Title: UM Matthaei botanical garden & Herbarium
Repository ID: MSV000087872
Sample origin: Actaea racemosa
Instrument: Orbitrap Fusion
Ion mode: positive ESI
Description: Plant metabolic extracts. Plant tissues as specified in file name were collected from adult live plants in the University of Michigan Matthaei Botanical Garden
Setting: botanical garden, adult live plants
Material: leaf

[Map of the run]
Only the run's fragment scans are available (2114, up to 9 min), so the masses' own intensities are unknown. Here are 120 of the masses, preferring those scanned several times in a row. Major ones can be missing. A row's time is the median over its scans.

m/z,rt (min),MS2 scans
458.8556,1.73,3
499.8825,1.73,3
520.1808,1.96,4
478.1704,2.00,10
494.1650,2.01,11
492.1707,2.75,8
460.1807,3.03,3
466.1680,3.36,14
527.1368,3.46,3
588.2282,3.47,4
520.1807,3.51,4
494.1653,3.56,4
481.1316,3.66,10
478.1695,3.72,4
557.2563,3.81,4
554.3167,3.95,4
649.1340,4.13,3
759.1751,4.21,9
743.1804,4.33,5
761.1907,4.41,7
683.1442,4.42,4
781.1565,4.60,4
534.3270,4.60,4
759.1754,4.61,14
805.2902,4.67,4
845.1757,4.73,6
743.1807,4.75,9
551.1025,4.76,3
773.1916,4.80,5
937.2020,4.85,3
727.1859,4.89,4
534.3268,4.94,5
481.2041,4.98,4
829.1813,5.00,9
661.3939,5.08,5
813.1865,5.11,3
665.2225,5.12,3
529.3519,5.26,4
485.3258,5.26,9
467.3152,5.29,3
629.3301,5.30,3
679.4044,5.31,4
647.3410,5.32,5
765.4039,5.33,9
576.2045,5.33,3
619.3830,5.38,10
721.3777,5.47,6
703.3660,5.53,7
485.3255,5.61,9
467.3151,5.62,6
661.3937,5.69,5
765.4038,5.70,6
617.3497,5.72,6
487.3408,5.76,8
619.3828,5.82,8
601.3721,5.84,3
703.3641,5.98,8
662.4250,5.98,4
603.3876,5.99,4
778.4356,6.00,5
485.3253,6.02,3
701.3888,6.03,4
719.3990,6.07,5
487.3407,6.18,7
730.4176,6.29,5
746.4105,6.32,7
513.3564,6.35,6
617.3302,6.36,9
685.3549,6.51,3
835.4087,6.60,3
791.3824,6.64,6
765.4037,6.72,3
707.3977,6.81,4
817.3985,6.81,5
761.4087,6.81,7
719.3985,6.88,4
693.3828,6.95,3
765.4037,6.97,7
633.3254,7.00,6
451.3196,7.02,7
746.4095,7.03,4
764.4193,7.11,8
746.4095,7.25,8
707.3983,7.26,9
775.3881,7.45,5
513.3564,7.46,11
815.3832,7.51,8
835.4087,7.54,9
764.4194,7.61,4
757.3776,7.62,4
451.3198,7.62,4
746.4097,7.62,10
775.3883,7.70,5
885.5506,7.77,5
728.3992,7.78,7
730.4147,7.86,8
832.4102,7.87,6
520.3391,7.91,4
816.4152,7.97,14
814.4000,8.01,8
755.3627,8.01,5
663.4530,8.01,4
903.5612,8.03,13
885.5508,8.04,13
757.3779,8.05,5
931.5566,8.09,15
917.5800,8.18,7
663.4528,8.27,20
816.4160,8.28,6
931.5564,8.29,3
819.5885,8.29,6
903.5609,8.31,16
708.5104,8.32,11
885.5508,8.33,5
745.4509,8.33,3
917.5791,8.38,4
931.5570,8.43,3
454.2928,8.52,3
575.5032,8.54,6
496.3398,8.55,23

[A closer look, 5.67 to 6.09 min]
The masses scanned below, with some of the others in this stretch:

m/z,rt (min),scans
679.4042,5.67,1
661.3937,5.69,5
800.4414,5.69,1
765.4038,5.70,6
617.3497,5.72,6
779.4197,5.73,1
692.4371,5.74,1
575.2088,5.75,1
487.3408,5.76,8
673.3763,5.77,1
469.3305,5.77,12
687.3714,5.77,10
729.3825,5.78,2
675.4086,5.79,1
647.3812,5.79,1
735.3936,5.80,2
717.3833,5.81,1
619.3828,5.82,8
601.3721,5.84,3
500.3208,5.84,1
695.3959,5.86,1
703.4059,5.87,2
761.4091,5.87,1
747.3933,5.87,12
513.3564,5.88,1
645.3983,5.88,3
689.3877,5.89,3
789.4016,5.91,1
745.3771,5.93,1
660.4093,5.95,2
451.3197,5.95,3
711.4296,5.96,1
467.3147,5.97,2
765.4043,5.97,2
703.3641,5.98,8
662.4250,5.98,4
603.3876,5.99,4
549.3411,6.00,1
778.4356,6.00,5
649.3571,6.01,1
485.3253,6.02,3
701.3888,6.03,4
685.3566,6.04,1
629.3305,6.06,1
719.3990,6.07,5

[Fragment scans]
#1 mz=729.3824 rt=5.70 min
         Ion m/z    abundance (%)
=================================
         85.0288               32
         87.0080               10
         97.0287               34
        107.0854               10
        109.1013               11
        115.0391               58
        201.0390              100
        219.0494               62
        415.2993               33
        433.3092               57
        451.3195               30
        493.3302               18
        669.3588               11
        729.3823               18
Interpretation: Best ion formula, uncertain: C40H57O12+. Another ion of the same compound would help confirm this.
Fragment ions:
  85.0288 C4H5O2+
  87.0080 C3H3O3+
  97.0287 C5H5O2+
  107.0854 C8H11+
  109.1013 C8H13+
  115.0391 C5H7O3+
  201.0390 C8H9O6+
  219.0494 C8H11O7+
  415.2993 C30H39O+
  433.3092 C30H41O2+
  451.3195 C30H43O3+
  493.3302 C32H45O4+
  729.3823 precursor

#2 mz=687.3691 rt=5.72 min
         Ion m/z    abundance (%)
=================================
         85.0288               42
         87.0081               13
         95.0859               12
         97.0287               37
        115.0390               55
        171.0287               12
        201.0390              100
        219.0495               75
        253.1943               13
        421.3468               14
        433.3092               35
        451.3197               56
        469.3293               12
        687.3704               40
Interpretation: Best ion formula, uncertain: C38H55O11+.
Fragment ions:
  85.0288 C4H5O2+
  87.0081 C3H3O3+
  95.0859 C7H11+
  97.0287 C5H5O2+
  115.0390 C5H7O3+
  171.0287 C7H7O5+
  201.0390 C8H9O6+
  219.0495 C8H11O7+
  253.1943 C19H25+
  421.3468 C30H45O+
  433.3092 C30H41O2+
  451.3197 C30H43O3+
  469.3293 C30H45O4+
  687.3704 precursor

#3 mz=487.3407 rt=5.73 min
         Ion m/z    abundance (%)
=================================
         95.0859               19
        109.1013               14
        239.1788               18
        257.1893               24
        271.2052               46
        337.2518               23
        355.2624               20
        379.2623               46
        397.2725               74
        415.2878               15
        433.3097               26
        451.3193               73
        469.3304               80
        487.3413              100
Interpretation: Ion formula C30H47O5+; adduct and structure open.
Fragment ions:
  95.0859 C7H11+
  109.1013 C8H13+
  239.1788 C18H23+
  257.1893 C18H25O+
  271.2052 C19H27O+
  337.2518 C24H33O+
  355.2624 C24H35O2+
  397.2725 C26H37O3+ (C4H10O2 lost)
  433.3097 C30H41O2+ (3 H2O lost)
  451.3193 C30H43O3+ (2 H2O lost)
  469.3304 C30H45O4+ (H2O lost)
  487.3413 precursor

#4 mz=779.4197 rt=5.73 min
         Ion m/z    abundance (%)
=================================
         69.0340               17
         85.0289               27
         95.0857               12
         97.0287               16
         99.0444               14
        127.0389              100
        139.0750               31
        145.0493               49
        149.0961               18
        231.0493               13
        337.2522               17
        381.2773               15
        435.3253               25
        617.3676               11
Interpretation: Best ion formula, uncertain: C41H63O14+.
Fragment ions:
  69.0340 C4H5O+
  85.0289 C4H5O2+
  95.0857 C7H11+
  97.0287 C5H5O2+
  99.0444 C5H7O2+
  127.0389 C6H7O3+
  139.0750 C8H11O2+
  145.0493 C6H9O4+
  149.0961 C10H13O+
  231.0493 C9H11O7+
  337.2522 C24H33O+
  381.2773 C26H37O2+
  435.3253 C30H43O2+
  617.3676 C35H53O9+

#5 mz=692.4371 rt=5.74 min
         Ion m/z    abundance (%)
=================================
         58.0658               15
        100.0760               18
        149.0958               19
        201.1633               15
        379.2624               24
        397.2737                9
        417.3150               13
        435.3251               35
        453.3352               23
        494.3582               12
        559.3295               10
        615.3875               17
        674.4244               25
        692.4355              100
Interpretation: Best ion formula, uncertain: C38H62NO10+.
Fragment ions:
  149.0958 C10H13O+
  201.1633 C15H21+
  379.2624 C26H35O2+
  397.2737 C26H37O3+
  435.3251 C30H43O2+
  453.3352 C30H45O3+
  494.3582 C29H50O6+•
  615.3875 C36H55O8+ (C2H7NO2 lost)
  674.4244 C38H60NO9+ (H2O lost)
  692.4355 precursor

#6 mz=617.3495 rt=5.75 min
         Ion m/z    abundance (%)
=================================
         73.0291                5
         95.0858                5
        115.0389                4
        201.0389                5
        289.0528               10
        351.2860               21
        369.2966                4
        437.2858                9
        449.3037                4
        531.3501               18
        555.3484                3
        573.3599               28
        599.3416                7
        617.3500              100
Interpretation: Ion C29H54NaO12+, likely [M+Na]+ of C29H54O12; structure open. This scan alone may not settle the call.
Fragment ions:
  73.0291 C3H5O2+
  95.0858 C7H11+
  115.0389 C5H7O3+
  201.0389 C8H9O6+
  289.0528 C9H14NaO9+
  351.2860 C20H40NaO3+
  369.2966 C20H42NaO4+
  437.2858 C23H42NaO6+
  531.3501 C26H52NaO9+ (C3H2O3 lost)
  555.3484 C28H52NaO9+ (CH2O3 lost)
  573.3599 C28H54NaO10+ (CO2 lost)
  599.3416 C29H52NaO11+ (H2O lost)
  617.3500 precursor

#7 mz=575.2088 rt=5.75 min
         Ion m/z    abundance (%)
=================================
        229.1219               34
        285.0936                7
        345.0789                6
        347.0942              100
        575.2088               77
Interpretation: Ion C27H36NaO12+, likely [M+Na]+ of C27H36O12; structure open.
Fragment ions:
  229.1219 C15H17O2+
  285.0936 C11H18NaO7+
  345.0789 C12H18NaO10+
  347.0942 C12H20NaO10+
  575.2088 precursor

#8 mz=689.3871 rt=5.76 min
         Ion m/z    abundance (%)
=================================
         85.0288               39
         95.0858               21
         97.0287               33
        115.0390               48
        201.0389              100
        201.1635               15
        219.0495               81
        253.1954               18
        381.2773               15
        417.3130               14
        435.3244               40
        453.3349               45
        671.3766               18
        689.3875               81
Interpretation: Best ion formula, uncertain: C38H57O11+.
Fragment ions:
  85.0288 C4H5O2+
  95.0858 C7H11+
  97.0287 C5H5O2+
  115.0390 C5H7O3+
  201.0389 C8H9O6+
  201.1635 C15H21+
  219.0495 C8H11O7+
  253.1954 C19H25+
  381.2773 C26H37O2+
  435.3244 C30H43O2+
  453.3349 C30H45O3+
  671.3766 C38H55O10+ (H2O lost)
  689.3875 precursor

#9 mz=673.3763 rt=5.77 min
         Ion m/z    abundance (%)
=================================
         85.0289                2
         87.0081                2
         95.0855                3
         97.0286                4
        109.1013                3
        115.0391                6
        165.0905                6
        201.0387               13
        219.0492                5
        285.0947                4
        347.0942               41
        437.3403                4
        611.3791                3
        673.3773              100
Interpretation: Best ion formula, uncertain: C32H58NaO13+.
Fragment ions:
  85.0289 C4H5O2+
  87.0081 C3H3O3+
  95.0855 C7H11+
  97.0286 C5H5O2+
  109.1013 C8H13+
  115.0391 C5H7O3+
  165.0905 C10H13O2+
  201.0387 C8H9O6+
  219.0492 C8H11O7+
  285.0947 C11H18NaO7+
  347.0942 C12H20NaO10+
  437.3403 C30H45O2+
  611.3791 C31H56NaO10+ (CH2O3 lost)
  673.3773 precursor

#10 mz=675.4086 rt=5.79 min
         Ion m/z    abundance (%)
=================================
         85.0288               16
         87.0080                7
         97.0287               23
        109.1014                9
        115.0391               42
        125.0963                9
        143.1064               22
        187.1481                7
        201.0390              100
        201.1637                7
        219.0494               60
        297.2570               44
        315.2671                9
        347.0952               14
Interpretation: Best ion formula, uncertain: C38H59O10+. This scan alone may not settle the call.
Fragment ions:
  85.0288 C4H5O2+
  87.0080 C3H3O3+
  97.0287 C5H5O2+
  109.1014 C8H13+
  115.0391 C5H7O3+
  125.0963 C8H13O+
  143.1064 C8H15O2+
  187.1481 C14H19+
  201.0390 C8H9O6+
  201.1637 C15H21+
  219.0494 C8H11O7+
  297.2570 C22H33+
  315.2671 C22H35O+

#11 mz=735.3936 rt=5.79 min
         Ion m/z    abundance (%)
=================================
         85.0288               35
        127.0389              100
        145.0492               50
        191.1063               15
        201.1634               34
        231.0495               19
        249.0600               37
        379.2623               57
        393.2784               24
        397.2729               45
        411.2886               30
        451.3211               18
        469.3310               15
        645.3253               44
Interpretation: Best ion formula, uncertain: C39H59O13+.
Fragment ions:
  85.0288 C4H5O2+
  127.0389 C6H7O3+
  145.0492 C6H9O4+
  191.1063 C12H15O2+
  201.1634 C15H21+
  231.0495 C9H11O7+
  249.0600 C9H13O8+
  379.2623 C26H35O2+
  393.2784 C27H37O2+
  397.2729 C26H37O3+
  411.2886 C27H39O3+
  451.3211 C30H43O3+
  469.3310 C30H45O4+
  645.3253 C35H49O11+ (C4H10O2 lost)

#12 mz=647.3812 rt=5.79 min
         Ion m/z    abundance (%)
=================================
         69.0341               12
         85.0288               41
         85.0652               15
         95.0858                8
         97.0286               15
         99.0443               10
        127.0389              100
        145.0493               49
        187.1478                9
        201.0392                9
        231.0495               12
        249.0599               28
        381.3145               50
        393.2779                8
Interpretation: Best ion formula, uncertain: C36H55O10+. This scan alone may not settle the call.
Fragment ions:
  69.0341 C4H5O+
  85.0288 C4H5O2+
  85.0652 C5H9O+
  95.0858 C7H11+
  97.0286 C5H5O2+
  99.0443 C5H7O2+
  127.0389 C6H7O3+
  145.0493 C6H9O4+
  187.1478 C14H19+
  201.0392 C8H9O6+
  231.0495 C9H11O7+
  249.0599 C9H13O8+
  381.3145 C27H41O+
  393.2779 C27H37O2+

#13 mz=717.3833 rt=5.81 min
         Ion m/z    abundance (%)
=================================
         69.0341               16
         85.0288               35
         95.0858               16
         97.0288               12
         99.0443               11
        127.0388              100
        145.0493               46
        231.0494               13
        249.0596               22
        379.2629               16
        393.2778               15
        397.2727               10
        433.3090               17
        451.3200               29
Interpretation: Best ion formula, uncertain: C39H57O12+. Another ion of the same compound would help confirm this.
Fragment ions:
  69.0341 C4H5O+
  85.0288 C4H5O2+
  95.0858 C7H11+
  97.0288 C5H5O2+
  99.0443 C5H7O2+
  127.0388 C6H7O3+
  145.0493 C6H9O4+
  231.0494 C9H11O7+
  249.0596 C9H13O8+
  379.2629 C26H35O2+
  393.2778 C27H37O2+
  397.2727 C26H37O3+
  433.3090 C30H41O2+
  451.3200 C30H43O3+

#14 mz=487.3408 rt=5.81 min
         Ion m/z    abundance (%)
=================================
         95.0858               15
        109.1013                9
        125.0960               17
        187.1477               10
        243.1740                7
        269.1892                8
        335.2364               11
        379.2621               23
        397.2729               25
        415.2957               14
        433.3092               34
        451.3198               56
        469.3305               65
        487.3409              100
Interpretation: Ion formula C30H47O5+; adduct and structure open. Class: Steroids and steroid derivatives.
Fragment ions:
  95.0858 C7H11+
  109.1013 C8H13+
  125.0960 C8H13O+
  187.1477 C14H19+
  243.1740 C17H23O+
  269.1892 C19H25O+
  397.2729 C26H37O3+ (C4H10O2 lost)
  433.3092 C30H41O2+ (3 H2O lost)
  451.3198 C30H43O3+ (2 H2O lost)
  469.3305 C30H45O4+ (H2O lost)
  487.3409 precursor

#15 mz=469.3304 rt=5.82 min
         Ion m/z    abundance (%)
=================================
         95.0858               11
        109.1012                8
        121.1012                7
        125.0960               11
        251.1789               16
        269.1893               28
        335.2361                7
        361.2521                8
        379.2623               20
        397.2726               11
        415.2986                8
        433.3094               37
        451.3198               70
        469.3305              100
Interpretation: Ion formula C30H45O4+; adduct and structure open. Class: Steroids and steroid derivatives. Possibly formed in the source.
Fragment ions:
  95.0858 C7H11+
  109.1012 C8H13+
  125.0960 C8H13O+
  251.1789 C19H23+
  269.1893 C19H25O+
  335.2361 C24H31O+
  379.2623 C26H35O2+ (C4H10O2 lost)
  397.2726 C26H37O3+ (C4H8O lost)
  415.2986 C30H39O+ (3 H2O lost)
  433.3094 C30H41O2+ (2 H2O lost)
  451.3198 C30H43O3+ (H2O lost)
  469.3305 precursor

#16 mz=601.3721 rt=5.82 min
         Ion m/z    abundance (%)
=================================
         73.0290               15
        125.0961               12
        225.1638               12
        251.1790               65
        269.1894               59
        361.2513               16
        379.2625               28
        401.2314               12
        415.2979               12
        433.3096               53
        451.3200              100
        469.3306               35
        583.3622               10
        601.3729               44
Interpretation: Ion formula C35H53O8+; adduct and structure open.
Fragment ions:
  73.0290 C3H5O2+
  125.0961 C8H13O+
  225.1638 C17H21+
  251.1790 C19H23+
  269.1894 C19H25O+
  361.2513 C26H33O+
  379.2625 C26H35O2+
  401.2314 C24H33O5+
  433.3096 C30H41O2+
  451.3200 C30H43O3+
  469.3306 C30H45O4+
  583.3622 C35H51O7+ (H2O lost)
  601.3729 precursor

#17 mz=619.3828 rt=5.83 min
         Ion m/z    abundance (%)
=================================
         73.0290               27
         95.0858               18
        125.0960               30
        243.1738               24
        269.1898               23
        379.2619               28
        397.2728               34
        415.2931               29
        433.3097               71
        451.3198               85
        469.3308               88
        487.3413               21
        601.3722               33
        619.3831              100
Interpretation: C35H54O9, [M+H]+: CC1CC2OC3(OC2C(C)(C)O)C1C1(C)CCC24CC25CCC(OC2OCC(O)C(O)C2O)C(C)(C)C5CC=C4C1(C)C3O or an isomer (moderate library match).
Fragment ions:
  73.0290 C3H5O2+
  95.0858 C7H11+
  125.0960 C8H13O+
  379.2619 C26H35O2+
  397.2728 C26H37O3+
  451.3198 C30H43O3+
  469.3308 C30H45O4+
  487.3413 C30H47O5+
  601.3722 C35H53O8+ (H2O lost)
  619.3831 precursor

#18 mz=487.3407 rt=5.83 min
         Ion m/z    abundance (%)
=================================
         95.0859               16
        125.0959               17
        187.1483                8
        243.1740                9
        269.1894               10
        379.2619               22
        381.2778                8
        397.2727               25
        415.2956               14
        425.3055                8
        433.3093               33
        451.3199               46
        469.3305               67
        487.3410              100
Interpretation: Ion formula C30H47O5+; adduct and structure open. Class: Steroids and steroid derivatives.
Fragment ions:
  95.0859 C7H11+
  125.0959 C8H13O+
  187.1483 C14H19+
  243.1740 C17H23O+
  269.1894 C19H25O+
  381.2778 C26H37O2+
  397.2727 C26H37O3+ (C4H10O2 lost)
  425.3055 C28H41O3+ (C2H6O2 lost)
  433.3093 C30H41O2+ (3 H2O lost)
  451.3199 C30H43O3+ (2 H2O lost)
  469.3305 C30H45O4+ (H2O lost)
  487.3410 precursor

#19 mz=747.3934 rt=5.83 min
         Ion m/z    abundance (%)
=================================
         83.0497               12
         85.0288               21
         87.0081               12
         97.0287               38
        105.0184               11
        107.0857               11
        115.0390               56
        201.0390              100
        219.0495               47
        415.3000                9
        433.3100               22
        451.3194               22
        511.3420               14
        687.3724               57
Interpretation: Ion C40H59O13+, likely [M+H]+ of C40H58O13; structure open. Class: Steroids and steroid derivatives.
Fragment ions:
  83.0497 C5H7O+
  85.0288 C4H5O2+
  87.0081 C3H3O3+
  97.0287 C5H5O2+
  105.0184 C3H5O4+
  107.0857 C8H11+
  115.0390 C5H7O3+
  201.0390 C8H9O6+
  219.0495 C8H11O7+
  415.3000 C30H39O+
  433.3100 C30H41O2+
  451.3194 C30H43O3+
  511.3420 C32H47O5+
  687.3724 C38H55O11+ (C2H4O2 lost)

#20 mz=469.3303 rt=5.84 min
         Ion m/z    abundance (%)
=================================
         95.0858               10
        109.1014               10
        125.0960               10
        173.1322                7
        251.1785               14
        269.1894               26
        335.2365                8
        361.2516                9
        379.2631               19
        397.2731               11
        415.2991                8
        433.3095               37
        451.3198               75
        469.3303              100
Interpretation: Ion formula C30H45O4+; adduct and structure open. Class: Steroids and steroid derivatives. Possibly formed in the source.
Fragment ions:
  95.0858 C7H11+
  109.1014 C8H13+
  125.0960 C8H13O+
  173.1322 C13H17+
  251.1785 C19H23+
  269.1894 C19H25O+
  335.2365 C24H31O+
  379.2631 C26H35O2+ (C4H10O2 lost)
  397.2731 C26H37O3+ (C4H8O lost)
  415.2991 C30H39O+ (3 H2O lost)
  433.3095 C30H41O2+ (2 H2O lost)
  451.3198 C30H43O3+ (H2O lost)
  469.3303 precursor

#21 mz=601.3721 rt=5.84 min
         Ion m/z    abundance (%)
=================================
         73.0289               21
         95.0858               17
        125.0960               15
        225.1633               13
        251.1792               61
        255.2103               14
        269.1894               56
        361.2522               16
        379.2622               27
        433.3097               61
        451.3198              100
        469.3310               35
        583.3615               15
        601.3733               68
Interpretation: Appears at about the same time as scan 17, and together they fit one molecule, C35H54O9, as [M+H]+ there and [M+H-H2O]+ here. So this ion is probably C35H53O8+.
Fragment ions:
  73.0289 C3H5O2+
  95.0858 C7H11+
  125.0960 C8H13O+
  225.1633 C17H21+
  251.1792 C19H23+
  255.2103 C19H27+
  269.1894 C19H25O+
  361.2522 C26H33O+
  379.2622 C26H35O2+
  433.3097 C30H41O2+
  451.3198 C30H43O3+
  469.3310 C30H45O4+
  583.3615 C35H51O7+ (H2O lost)
  601.3733 precursor

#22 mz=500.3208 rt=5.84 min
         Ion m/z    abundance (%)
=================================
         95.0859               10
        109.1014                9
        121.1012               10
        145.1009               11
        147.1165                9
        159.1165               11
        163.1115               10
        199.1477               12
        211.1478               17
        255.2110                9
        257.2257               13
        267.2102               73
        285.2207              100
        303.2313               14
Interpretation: Ion C26H46NO8+; neutral C26H42O8, RDBE 6; structure open.
Fragment ions:
  95.0859 C7H11+
  109.1014 C8H13+
  145.1009 C11H13+
  147.1165 C11H15+
  159.1165 C12H15+
  163.1115 C11H15O+
  199.1477 C15H19+
  211.1478 C16H19+
  255.2110 C19H27+
  257.2257 C19H29+
  267.2102 C20H27+
  303.2313 C20H31O2+

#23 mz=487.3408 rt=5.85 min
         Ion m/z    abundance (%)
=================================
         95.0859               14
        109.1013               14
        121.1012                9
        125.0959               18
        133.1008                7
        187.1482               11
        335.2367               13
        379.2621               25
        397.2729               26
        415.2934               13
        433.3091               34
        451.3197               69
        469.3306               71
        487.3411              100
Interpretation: Ion formula C30H47O5+; adduct and structure open. Class: Steroids and steroid derivatives.
Fragment ions:
  95.0859 C7H11+
  109.1013 C8H13+
  125.0959 C8H13O+
  133.1008 C10H13+
  187.1482 C14H19+
  397.2729 C26H37O3+ (C4H10O2 lost)
  433.3091 C30H41O2+ (3 H2O lost)
  451.3197 C30H43O3+ (2 H2O lost)
  469.3306 C30H45O4+ (H2O lost)
  487.3411 precursor

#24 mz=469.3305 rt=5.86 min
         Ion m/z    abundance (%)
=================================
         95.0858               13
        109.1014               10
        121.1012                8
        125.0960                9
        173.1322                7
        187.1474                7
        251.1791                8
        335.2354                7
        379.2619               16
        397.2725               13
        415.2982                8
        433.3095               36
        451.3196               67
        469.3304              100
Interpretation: Ion formula C30H45O4+; adduct and structure open. Class: Steroids and steroid derivatives. Possibly formed in the source.
Fragment ions:
  95.0858 C7H11+
  109.1014 C8H13+
  125.0960 C8H13O+
  173.1322 C13H17+
  187.1474 C14H19+
  251.1791 C19H23+
  379.2619 C26H35O2+ (C4H10O2 lost)
  397.2725 C26H37O3+ (C4H8O lost)
  415.2982 C30H39O+ (3 H2O lost)
  433.3095 C30H41O2+ (2 H2O lost)
  451.3196 C30H43O3+ (H2O lost)
  469.3304 precursor

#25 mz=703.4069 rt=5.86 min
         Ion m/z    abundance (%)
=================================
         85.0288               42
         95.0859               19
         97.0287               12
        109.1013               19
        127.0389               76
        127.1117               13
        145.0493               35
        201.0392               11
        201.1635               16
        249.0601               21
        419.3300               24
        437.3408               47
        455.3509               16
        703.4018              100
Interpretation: Ion formula C39H59O11+; adduct and structure open.
Fragment ions:
  85.0288 C4H5O2+
  95.0859 C7H11+
  97.0287 C5H5O2+
  109.1013 C8H13+
  127.0389 C6H7O3+
  127.1117 C8H15O+
  145.0493 C6H9O4+
  201.0392 C8H9O6+
  201.1635 C15H21+
  249.0601 C9H13O8+
  419.3300 C30H43O+
  437.3408 C30H45O2+
  455.3509 C30H47O3+
  703.4018 precursor

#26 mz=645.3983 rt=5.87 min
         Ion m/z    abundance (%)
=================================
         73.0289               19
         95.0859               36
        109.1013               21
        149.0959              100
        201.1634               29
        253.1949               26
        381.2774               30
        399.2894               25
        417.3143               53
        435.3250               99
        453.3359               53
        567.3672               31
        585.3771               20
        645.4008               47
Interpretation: Ion formula C37H57O9+; adduct and structure open.
Fragment ions:
  73.0289 C3H5O2+
  95.0859 C7H11+
  109.1013 C8H13+
  149.0959 C10H13O+
  201.1634 C15H21+
  253.1949 C19H25+
  381.2774 C26H37O2+
  399.2894 C26H39O3+
  417.3143 C30H41O+
  435.3250 C30H43O2+
  453.3359 C30H45O3+
  567.3672 C35H51O6+ (C2H6O3 lost)
  585.3771 C35H53O7+ (C2H4O2 lost)
  645.4008 precursor

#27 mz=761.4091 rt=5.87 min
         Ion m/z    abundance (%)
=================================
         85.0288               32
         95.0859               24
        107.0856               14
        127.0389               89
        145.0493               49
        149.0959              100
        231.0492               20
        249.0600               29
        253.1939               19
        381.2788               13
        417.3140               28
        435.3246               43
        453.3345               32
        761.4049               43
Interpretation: Low-mass fragments fit 107.0856 C8H11+, 95.0859 C7H11+, 85.0288 C4H5O2+.

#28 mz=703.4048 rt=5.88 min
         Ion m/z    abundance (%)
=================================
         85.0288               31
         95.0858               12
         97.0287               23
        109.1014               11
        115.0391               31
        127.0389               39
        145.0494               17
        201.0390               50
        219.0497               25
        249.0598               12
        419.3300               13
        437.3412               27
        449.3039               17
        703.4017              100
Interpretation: Best ion formula, uncertain: C39H59O11+.
Fragment ions:
  85.0288 C4H5O2+
  95.0858 C7H11+
  97.0287 C5H5O2+
  109.1014 C8H13+
  115.0391 C5H7O3+
  127.0389 C6H7O3+
  145.0494 C6H9O4+
  201.0390 C8H9O6+
  219.0497 C8H11O7+
  249.0598 C9H13O8+
  419.3300 C30H43O+
  437.3412 C30H45O2+
  449.3039 C30H41O3+
  703.4017 precursor

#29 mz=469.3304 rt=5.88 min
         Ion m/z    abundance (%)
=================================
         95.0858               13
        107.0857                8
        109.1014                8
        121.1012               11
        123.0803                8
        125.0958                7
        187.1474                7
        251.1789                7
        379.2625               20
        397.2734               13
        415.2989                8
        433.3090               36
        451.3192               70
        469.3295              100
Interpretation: Ion formula C30H45O4+; adduct and structure open. Class: Steroids and steroid derivatives.
Fragment ions:
  95.0858 C7H11+
  107.0857 C8H11+
  109.1014 C8H13+
  123.0803 C8H11O+
  125.0958 C8H13O+
  187.1474 C14H19+
  251.1789 C19H23+
  379.2625 C26H35O2+ (C4H10O2 lost)
  397.2734 C26H37O3+ (C4H8O lost)
  415.2989 C30H39O+ (3 H2O lost)
  433.3090 C30H41O2+ (2 H2O lost)
  451.3192 C30H43O3+ (H2O lost)
  469.3295 precursor

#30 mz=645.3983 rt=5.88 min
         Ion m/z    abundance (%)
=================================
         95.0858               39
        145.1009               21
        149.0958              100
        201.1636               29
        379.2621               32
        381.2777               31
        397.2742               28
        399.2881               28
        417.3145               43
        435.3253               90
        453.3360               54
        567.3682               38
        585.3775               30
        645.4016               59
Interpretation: Ion formula C37H57O9+; adduct and structure open.
Fragment ions:
  95.0858 C7H11+
  145.1009 C11H13+
  149.0958 C10H13O+
  201.1636 C15H21+
  379.2621 C26H35O2+
  381.2777 C26H37O2+
  397.2742 C26H37O3+
  399.2881 C26H39O3+
  417.3145 C30H41O+
  435.3253 C30H43O2+
  453.3360 C30H45O3+
  567.3682 C35H51O6+ (C2H6O3 lost)
  585.3775 C35H53O7+ (C2H4O2 lost)
  645.4016 precursor

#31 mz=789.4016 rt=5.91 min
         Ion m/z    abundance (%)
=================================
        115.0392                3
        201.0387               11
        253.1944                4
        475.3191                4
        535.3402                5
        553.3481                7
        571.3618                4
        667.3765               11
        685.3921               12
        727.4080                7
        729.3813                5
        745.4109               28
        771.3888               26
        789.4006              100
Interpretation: Ion C40H62NaO14+, likely [M+Na]+ of C40H62O14; structure open. Class: Steroids and steroid derivatives.
Structure candidates for C40H62O14 [M+Na]+, most likely first:
  CC(=O)OC(C1CC(C)C2C(O)(O1)C(O)C1(C)C3CCC4C(C)(C)C(OC5OCC(O)C(O)C5OC(=O)CC(=O)O)CCC45CC35CCC21C)C(C)(C)O (in silico) 0.12
  something else 0.88
Fragment ions:
  115.0392 C5H7O3+
  201.0387 C8H9O6+
  253.1944 C19H25+
  553.3481 C32H50NaO6+
  729.3813 C38H58NaO12+ (C2H4O2 lost)
  745.4109 C39H62NaO12+ (CO2 lost)
  789.4006 precursor

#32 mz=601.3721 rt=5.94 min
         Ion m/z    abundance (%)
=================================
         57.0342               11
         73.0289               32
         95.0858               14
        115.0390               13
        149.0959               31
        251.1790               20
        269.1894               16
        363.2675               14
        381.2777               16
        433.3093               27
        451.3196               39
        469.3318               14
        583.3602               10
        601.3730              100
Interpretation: Comes out with scan 17, and the two masses fit one molecule, C35H54O9, as [M+H]+ there and [M+H-H2O]+ here. That would make the ion C35H53O8+.
Fragment ions:
  57.0342 C3H5O+
  73.0289 C3H5O2+
  95.0858 C7H11+
  115.0390 C5H7O3+
  149.0959 C10H13O+
  251.1790 C19H23+
  269.1894 C19H25O+
  363.2675 C26H35O+
  381.2777 C26H37O2+
  433.3093 C30H41O2+
  451.3196 C30H43O3+
  469.3318 C30H45O4+
  601.3730 precursor

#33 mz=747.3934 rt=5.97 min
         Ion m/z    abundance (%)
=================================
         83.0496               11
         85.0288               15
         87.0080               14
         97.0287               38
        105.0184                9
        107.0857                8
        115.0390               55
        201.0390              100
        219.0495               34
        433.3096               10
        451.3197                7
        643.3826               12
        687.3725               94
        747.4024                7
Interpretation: Ion C40H59O13+, likely [M+H]+ of C40H58O13; structure open. Class: Steroids and steroid derivatives.
Fragment ions:
  83.0496 C5H7O+
  85.0288 C4H5O2+
  87.0080 C3H3O3+
  97.0287 C5H5O2+
  105.0184 C3H5O4+
  107.0857 C8H11+
  115.0390 C5H7O3+
  201.0390 C8H9O6+
  219.0495 C8H11O7+
  433.3096 C30H41O2+
  451.3197 C30H43O3+
  643.3826 C37H55O9+
  687.3725 C38H55O11+ (C2H4O2 lost)
  747.4024 precursor

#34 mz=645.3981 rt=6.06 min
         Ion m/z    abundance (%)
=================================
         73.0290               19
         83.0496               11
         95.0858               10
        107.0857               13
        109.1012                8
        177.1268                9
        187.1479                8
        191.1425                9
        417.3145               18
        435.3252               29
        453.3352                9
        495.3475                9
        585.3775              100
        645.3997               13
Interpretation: Best ion formula, uncertain: C37H57O9+. This scan alone may not settle the call.
Fragment ions:
  73.0290 C3H5O2+
  83.0496 C5H7O+
  95.0858 C7H11+
  107.0857 C8H11+
  109.1012 C8H13+
  177.1268 C12H17O+
  187.1479 C14H19+
  191.1425 C13H19O+
  417.3145 C30H41O+
  435.3252 C30H43O2+
  453.3352 C30H45O3+
  495.3475 C32H47O4+
  585.3775 C35H53O7+ (C2H4O2 lost)
  645.3997 precursor

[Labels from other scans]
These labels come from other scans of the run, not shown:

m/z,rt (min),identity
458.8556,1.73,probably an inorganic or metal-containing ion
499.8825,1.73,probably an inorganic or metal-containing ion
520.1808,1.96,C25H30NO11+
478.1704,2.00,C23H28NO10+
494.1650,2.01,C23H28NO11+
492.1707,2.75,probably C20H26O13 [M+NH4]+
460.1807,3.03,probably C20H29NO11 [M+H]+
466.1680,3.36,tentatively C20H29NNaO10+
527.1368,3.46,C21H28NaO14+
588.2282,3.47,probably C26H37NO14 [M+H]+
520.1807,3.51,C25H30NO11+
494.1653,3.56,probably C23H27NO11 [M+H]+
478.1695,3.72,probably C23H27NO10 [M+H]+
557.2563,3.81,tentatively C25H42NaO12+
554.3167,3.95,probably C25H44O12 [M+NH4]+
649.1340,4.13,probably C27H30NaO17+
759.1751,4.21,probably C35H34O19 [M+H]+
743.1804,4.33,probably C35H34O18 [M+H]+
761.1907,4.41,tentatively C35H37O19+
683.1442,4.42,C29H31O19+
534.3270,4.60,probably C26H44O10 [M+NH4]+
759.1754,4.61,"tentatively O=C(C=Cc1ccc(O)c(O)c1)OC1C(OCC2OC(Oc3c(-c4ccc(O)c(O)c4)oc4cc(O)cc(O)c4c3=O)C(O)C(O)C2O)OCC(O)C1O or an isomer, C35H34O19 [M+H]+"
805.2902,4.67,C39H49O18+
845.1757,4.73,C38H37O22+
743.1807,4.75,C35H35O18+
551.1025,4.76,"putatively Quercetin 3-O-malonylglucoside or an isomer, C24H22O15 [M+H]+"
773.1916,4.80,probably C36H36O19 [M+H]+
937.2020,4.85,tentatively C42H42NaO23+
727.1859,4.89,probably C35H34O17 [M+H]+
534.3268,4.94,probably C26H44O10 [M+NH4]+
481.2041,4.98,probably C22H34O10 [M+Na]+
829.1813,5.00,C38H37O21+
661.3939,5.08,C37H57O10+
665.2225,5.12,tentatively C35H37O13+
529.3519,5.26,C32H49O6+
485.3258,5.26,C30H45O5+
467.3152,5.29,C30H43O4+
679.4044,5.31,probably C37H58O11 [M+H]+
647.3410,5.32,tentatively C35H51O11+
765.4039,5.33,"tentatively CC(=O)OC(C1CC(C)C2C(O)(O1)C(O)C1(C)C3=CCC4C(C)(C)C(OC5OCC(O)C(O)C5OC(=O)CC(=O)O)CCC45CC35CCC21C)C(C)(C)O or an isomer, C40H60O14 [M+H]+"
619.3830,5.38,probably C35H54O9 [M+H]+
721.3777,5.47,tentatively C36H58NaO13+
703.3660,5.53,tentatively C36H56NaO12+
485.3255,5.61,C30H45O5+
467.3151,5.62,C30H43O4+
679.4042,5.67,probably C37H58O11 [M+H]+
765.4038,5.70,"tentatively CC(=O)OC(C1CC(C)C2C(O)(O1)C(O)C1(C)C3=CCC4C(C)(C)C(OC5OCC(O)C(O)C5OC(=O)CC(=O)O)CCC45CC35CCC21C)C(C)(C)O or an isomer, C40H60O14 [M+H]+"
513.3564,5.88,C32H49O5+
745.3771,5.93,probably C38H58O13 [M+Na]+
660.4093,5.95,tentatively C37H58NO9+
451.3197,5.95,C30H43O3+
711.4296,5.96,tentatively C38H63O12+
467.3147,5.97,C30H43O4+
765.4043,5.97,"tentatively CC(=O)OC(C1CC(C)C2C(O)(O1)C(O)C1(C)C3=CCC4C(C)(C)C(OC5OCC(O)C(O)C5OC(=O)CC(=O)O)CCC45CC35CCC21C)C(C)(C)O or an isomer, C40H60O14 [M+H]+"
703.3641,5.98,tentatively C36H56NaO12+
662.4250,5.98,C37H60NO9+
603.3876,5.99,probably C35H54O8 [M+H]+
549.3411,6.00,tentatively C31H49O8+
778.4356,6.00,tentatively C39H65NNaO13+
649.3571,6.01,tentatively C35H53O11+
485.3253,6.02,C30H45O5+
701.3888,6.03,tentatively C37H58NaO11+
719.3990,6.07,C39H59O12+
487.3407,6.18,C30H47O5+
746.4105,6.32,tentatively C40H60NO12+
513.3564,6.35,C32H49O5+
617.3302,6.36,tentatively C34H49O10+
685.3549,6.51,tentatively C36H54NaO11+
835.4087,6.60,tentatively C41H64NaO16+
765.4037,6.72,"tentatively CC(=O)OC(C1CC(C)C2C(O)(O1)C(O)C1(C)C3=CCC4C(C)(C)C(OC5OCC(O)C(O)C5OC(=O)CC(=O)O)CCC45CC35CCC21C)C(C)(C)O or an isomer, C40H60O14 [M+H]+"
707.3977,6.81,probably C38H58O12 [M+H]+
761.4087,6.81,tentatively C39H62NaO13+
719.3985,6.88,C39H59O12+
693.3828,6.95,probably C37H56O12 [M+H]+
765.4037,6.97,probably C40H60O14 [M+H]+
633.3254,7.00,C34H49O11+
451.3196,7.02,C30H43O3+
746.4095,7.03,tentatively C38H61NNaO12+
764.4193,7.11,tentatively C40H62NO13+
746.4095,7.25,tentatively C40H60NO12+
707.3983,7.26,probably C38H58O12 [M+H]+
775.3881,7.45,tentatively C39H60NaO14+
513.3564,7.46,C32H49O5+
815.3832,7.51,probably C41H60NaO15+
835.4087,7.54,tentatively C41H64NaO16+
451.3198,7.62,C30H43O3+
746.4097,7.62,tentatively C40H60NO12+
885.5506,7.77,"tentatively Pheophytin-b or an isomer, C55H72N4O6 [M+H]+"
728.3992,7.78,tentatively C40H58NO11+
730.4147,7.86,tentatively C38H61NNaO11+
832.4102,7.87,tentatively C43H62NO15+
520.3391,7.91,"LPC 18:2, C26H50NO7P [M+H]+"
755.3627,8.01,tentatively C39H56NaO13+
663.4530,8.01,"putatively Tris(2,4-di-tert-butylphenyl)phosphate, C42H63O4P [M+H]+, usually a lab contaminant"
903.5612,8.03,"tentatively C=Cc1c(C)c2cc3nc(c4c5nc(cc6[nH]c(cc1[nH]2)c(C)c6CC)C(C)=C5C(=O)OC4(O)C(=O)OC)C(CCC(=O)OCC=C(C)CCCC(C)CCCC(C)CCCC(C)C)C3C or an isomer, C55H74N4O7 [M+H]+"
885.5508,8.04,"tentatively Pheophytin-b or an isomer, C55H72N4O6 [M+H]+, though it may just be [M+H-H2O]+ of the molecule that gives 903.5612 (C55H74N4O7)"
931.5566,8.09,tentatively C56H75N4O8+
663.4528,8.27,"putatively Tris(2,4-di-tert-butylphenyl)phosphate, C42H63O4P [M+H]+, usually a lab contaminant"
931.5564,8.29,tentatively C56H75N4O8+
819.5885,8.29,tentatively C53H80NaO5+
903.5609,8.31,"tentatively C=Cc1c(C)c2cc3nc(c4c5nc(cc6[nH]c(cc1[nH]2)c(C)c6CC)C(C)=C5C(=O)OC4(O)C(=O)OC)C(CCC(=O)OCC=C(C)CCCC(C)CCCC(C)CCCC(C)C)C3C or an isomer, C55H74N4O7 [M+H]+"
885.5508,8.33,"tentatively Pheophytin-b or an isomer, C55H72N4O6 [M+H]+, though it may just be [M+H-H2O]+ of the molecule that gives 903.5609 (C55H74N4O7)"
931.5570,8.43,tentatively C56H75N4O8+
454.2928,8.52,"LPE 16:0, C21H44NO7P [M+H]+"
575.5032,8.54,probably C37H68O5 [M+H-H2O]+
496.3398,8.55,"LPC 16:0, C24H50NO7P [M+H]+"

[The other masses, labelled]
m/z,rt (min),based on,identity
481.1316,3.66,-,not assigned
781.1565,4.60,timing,probably [M+Na]+ of the molecule that gives 759.1754 (C35H34O19)
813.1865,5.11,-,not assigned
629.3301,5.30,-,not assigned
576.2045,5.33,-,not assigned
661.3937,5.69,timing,probably [M+H-H2O]+ of the molecule that gives 679.4042 (C37H58O11)
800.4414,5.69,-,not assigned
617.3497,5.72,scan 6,probably C29H54O12 [M+Na]+
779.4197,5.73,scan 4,tentatively C41H63O14+
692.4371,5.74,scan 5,tentatively C38H62NO10+
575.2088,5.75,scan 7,probably C27H36O12 [M+Na]+
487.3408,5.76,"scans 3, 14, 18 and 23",C30H47O5+
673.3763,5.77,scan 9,tentatively C32H58NaO13+
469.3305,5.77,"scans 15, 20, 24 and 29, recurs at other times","C30H45O4+ (perhaps background, or a peak's tail)"
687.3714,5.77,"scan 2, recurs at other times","tentatively C38H55O11+ (perhaps background, or a peak's tail)"
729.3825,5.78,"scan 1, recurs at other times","tentatively C40H57O12+ (perhaps background, or a peak's tail)"
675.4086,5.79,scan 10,tentatively C38H59O10+
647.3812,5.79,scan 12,tentatively C36H55O10+
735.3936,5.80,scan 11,tentatively C39H59O13+
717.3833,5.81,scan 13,tentatively C39H57O12+
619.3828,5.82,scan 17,"tentatively CC1CC2OC3(OC2C(C)(C)O)C1C1(C)CCC24CC25CCC(OC2OCC(O)C(O)C2O)C(C)(C)C5CC=C4C1(C)C3O or an isomer, C35H54O9 [M+H]+"
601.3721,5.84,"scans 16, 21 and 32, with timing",probably [M+H-H2O]+ of the molecule that gives 619.3828 (C35H54O9)
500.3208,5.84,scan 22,C26H46NO8+
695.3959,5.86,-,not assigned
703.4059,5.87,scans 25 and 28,C39H59O11+
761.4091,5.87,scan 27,not assigned
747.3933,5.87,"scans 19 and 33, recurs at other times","probably C40H58O13 [M+H]+ (perhaps background, or a peak's tail)"
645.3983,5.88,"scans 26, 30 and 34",C37H57O9+
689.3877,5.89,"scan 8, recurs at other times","tentatively C38H57O11+ (perhaps background, or a peak's tail)"
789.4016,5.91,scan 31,probably C40H62O14 [M+Na]+
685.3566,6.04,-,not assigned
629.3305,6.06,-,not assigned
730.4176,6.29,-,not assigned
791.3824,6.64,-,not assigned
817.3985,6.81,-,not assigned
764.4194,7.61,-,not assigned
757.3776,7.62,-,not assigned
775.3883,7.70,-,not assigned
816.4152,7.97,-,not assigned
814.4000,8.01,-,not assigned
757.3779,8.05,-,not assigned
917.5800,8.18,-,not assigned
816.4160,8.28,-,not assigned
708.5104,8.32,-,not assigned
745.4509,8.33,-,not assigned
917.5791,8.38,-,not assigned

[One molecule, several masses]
- At 4.61 min, 2 masses probably come from one molecule, tentatively O=C(C=Cc1ccc(O)c(O)c1)OC1C(OCC2OC(Oc3c(-c4ccc(O)c(O)c4)oc4cc(O)cc(O)c4c3=O)C(O)C(O)C2O)OCC(O)C1O or an isomer (C35H34O19): 759.1754 [M+H]+ and 781.1565 [M+Na]+.
- At 5.67 min, 2 masses probably come from one molecule, C37H58O11: 679.4042 [M+H]+ and 661.3937 [M+H-H2O]+.
- At 5.82 min, 2 masses probably come from one molecule, tentatively CC1CC2OC3(OC2C(C)(C)O)C1C1(C)CCC24CC25CCC(OC2OCC(O)C(O)C2O)C(C)(C)C5CC=C4C1(C)C3O or an isomer (C35H54O9): 619.3828 [M+H]+ and 601.3721 [M+H-H2O]+.